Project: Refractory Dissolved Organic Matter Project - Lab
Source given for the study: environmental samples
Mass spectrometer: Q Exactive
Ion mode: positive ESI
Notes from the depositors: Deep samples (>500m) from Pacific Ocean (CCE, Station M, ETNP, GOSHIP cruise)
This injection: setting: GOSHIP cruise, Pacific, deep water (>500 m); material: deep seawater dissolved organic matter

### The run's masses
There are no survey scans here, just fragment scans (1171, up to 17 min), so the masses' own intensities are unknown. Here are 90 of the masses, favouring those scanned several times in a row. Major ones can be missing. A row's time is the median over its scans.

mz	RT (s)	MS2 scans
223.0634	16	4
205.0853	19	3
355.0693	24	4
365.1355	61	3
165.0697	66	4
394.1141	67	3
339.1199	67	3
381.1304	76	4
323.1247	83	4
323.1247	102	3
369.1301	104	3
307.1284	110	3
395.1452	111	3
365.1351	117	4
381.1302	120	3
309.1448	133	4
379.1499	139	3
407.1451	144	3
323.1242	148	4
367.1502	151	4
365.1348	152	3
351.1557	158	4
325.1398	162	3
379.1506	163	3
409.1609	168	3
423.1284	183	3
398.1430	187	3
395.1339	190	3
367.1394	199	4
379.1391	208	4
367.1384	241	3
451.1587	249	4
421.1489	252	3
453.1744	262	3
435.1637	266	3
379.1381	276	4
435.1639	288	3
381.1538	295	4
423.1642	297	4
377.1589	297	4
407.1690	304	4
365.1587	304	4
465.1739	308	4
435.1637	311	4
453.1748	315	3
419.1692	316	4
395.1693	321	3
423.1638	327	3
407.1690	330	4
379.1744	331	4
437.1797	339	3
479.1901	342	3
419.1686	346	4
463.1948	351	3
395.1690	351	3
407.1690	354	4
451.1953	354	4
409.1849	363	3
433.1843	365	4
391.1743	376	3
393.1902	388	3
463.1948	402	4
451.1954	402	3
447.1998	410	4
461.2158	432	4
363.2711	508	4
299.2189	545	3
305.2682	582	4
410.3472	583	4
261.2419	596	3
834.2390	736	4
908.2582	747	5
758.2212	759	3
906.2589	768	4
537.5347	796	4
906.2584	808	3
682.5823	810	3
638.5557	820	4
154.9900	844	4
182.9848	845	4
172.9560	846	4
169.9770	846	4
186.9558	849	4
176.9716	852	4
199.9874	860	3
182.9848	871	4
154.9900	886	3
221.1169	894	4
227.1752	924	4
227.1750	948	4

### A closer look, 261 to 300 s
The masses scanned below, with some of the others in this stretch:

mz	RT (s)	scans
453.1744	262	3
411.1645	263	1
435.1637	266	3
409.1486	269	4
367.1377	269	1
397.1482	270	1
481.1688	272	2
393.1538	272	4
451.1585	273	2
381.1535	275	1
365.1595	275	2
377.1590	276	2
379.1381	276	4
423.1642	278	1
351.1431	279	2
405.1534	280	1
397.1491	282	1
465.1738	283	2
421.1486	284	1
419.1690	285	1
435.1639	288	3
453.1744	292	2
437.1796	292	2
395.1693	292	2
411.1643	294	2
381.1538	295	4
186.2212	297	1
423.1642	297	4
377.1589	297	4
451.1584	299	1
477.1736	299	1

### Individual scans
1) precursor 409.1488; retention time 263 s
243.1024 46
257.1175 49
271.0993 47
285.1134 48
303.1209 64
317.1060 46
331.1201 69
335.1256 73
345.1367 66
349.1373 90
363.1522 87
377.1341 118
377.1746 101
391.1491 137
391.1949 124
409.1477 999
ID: Ion formula C20H25O9+; adduct and structure open. A better scan would help confirm this.

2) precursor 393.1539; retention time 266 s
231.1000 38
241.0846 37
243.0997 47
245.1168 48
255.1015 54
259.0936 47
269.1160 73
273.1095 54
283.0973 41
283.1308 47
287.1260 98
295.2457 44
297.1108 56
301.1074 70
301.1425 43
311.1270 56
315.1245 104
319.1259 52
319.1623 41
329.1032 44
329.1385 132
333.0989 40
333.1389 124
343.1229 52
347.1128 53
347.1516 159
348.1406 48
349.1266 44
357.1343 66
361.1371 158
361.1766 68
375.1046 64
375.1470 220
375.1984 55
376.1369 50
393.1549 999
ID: Best ion formula, uncertain: C20H25O8+.

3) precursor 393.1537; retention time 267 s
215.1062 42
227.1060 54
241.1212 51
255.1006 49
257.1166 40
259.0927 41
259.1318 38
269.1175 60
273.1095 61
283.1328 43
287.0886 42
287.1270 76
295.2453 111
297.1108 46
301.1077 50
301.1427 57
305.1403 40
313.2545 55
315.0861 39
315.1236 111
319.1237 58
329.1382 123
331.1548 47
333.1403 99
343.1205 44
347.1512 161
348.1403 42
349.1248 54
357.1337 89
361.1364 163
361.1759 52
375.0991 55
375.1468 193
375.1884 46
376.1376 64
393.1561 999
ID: Neutral losses: CH2O2 + H2O to 329.1382. No formula scored well. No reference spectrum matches.

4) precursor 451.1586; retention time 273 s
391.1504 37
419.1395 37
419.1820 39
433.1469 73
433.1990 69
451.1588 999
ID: Ion formula C22H27O10+; adduct and structure open. A better scan would help confirm this.

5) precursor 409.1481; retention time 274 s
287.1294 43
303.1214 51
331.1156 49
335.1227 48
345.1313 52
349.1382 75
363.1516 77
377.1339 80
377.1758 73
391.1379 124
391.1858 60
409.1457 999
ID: Best ion formula, uncertain: C20H25O9+. A better scan would help confirm this.

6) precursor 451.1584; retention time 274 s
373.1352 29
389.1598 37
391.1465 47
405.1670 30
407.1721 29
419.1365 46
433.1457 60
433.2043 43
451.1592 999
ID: Ion formula C22H27O10+; adduct and structure open. A better scan would help confirm this.

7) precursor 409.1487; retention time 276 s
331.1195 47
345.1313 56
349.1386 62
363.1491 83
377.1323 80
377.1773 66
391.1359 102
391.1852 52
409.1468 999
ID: Best ion formula, uncertain: C20H25O9+.

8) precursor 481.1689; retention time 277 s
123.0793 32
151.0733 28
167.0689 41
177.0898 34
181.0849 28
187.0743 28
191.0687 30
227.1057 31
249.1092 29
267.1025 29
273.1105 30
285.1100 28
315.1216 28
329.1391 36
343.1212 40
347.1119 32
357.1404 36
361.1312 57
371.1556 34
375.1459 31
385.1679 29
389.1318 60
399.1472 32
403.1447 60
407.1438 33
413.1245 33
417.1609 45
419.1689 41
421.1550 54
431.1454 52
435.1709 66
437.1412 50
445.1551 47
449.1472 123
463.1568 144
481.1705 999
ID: Best ion formula, uncertain: C23H29O11+. Another ion of the same compound would help confirm this.

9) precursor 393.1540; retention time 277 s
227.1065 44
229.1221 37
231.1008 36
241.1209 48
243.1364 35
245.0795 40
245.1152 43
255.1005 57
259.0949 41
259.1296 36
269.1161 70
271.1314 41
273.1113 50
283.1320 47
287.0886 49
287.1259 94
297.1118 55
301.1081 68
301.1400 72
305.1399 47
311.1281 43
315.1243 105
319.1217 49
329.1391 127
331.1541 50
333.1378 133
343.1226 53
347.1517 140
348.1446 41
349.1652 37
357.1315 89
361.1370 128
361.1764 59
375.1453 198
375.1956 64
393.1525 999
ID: Ion formula C20H25O8+; adduct and structure open. A better scan would help confirm this.

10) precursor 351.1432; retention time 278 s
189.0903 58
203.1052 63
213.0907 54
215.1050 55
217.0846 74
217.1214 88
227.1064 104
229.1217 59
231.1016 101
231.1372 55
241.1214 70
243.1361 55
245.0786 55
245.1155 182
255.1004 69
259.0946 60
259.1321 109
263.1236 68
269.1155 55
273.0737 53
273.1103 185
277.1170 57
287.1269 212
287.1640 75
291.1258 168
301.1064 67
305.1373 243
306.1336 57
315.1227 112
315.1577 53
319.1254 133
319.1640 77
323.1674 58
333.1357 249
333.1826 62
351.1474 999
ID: Neutral losses: 2 H2O to 315.1227, CH2O2 to 305.1373, CH2O2 + H2O to 287.1269, C6H10O5 to 189.0903. No formula scored well. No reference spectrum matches.

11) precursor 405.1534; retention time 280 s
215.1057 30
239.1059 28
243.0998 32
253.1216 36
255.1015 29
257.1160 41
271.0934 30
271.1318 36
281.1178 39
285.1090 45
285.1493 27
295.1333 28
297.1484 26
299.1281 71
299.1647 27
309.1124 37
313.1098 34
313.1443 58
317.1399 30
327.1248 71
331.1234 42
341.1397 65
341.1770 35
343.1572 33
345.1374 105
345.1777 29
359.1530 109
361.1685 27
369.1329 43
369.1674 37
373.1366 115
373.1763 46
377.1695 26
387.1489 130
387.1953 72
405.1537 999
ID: Best ion formula, uncertain: C21H25O8+.

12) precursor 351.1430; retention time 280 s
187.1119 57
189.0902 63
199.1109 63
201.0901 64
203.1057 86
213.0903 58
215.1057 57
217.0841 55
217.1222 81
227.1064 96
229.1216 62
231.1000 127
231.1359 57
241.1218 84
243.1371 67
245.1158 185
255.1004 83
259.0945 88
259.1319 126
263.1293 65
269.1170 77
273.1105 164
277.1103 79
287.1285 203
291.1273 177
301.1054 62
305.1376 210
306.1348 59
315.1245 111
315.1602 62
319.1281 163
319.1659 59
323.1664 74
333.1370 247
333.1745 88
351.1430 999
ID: Ion C18H23O7+, likely [M+H]+ of C18H22O7; structure open. Estimated probability 0.93.
Assigned peaks: m/z 351.1430 C18H23O7+ (precursor); m/z 305.1376 C17H21O5+ (CH2O2 lost); m/z 301.1054 C17H17O5+; m/z 273.1105 C16H17O4+ (C2H6O3 lost); m/z 269.1170 C17H17O3+; m/z 259.1319 C16H19O3+ (C2H4O4 lost); m/z 259.0945 C15H15O4+ (C3H8O3 lost); m/z 255.1004 C16H15O3+; m/z 245.1158 C15H17O3+; m/z 243.1371 C16H19O2+; m/z 241.1218 C16H17O2+; m/z 231.1000 C14H15O3+; m/z 229.1216 C15H17O2+; m/z 227.1064 C15H15O2+; m/z 217.1222 C14H17O2+; m/z 215.1057 C14H15O2+; m/z 213.0903 C14H13O2+; m/z 203.1057 C13H15O2+; m/z 201.0901 C13H13O2+; m/z 199.1109 C14H15O+; m/z 189.0902 C12H13O2+; m/z 187.1119 C13H15O+

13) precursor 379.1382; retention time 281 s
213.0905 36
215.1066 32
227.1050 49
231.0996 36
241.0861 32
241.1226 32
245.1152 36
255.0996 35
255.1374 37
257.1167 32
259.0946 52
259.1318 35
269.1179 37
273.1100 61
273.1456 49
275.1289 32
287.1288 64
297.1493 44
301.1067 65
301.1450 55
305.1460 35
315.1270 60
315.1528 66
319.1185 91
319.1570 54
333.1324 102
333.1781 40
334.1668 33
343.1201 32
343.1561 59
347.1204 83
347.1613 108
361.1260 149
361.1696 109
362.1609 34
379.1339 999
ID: Neutral losses: H2O to 361.1260, CH2O2 to 333.1324. No formula scored well. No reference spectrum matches.

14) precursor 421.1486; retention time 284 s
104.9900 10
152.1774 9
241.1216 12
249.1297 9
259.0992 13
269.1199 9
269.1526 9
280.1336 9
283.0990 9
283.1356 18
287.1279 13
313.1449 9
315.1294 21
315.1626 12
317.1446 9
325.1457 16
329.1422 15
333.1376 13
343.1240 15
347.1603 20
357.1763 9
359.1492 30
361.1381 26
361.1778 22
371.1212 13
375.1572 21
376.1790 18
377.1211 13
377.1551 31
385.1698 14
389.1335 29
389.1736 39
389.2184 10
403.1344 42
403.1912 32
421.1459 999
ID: Ion formula C21H25O9+; adduct and structure open. A better scan would help confirm this.

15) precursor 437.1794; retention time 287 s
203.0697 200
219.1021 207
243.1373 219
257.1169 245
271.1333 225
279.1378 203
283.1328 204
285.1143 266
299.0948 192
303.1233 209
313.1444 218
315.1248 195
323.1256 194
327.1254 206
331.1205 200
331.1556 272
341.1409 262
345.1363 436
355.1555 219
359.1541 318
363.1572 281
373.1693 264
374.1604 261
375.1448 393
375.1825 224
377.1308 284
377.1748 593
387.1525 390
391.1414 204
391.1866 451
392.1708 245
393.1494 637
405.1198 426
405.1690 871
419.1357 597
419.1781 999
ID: Best ion formula, uncertain: C22H29O9+. Another ion of the same compound would help confirm this.

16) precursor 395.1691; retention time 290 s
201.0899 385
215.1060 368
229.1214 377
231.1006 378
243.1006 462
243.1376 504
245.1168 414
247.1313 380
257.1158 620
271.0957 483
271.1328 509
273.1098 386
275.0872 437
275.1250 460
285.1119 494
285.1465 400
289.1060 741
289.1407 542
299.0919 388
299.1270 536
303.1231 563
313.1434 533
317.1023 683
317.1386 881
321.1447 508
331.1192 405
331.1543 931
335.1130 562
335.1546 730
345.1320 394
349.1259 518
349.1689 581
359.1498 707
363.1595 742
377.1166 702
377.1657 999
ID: Ion C20H27O8+, likely [M+H]+ of C20H26O8; structure open.

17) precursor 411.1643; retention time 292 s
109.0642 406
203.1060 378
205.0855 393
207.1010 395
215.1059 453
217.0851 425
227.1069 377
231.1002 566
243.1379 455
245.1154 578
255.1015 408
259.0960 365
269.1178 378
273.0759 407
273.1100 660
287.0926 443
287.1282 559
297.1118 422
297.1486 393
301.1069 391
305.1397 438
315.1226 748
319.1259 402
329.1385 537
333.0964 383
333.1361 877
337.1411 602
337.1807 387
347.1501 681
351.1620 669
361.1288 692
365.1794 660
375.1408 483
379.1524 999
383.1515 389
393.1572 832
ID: Best ion formula, uncertain: C20H27O9+.

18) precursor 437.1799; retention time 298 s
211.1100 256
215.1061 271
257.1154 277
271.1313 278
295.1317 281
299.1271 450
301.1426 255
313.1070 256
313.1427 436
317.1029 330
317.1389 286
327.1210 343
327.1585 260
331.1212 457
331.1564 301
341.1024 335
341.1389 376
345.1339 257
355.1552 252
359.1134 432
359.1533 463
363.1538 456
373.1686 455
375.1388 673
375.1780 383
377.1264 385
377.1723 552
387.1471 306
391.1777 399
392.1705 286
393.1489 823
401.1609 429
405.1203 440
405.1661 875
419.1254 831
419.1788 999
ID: Best ion formula, uncertain: C22H29O9+. Another ion of the same compound would help confirm this.

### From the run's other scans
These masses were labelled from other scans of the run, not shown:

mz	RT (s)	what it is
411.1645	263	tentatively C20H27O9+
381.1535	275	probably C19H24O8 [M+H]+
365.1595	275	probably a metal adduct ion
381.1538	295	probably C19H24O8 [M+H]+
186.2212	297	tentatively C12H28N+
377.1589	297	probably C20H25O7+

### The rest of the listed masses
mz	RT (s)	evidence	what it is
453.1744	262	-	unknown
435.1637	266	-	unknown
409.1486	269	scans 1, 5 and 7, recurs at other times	probably C20H25O9+ (perhaps background, or a peak's tail)
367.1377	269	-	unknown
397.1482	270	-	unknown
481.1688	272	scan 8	tentatively C23H29O11+
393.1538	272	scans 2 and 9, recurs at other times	tentatively C20H25O8+ (perhaps background, or a peak's tail)
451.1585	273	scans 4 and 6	probably C22H27O10+
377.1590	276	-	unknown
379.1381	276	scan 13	unknown
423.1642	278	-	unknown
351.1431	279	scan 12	probably C18H22O7 [M+H]+
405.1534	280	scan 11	tentatively C21H25O8+
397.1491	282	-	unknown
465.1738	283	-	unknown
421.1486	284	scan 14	probably C21H25O9+
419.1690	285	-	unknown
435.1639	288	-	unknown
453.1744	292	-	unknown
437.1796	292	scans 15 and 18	tentatively C22H29O9+
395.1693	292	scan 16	probably C20H26O8 [M+H]+
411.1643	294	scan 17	tentatively C20H27O9+
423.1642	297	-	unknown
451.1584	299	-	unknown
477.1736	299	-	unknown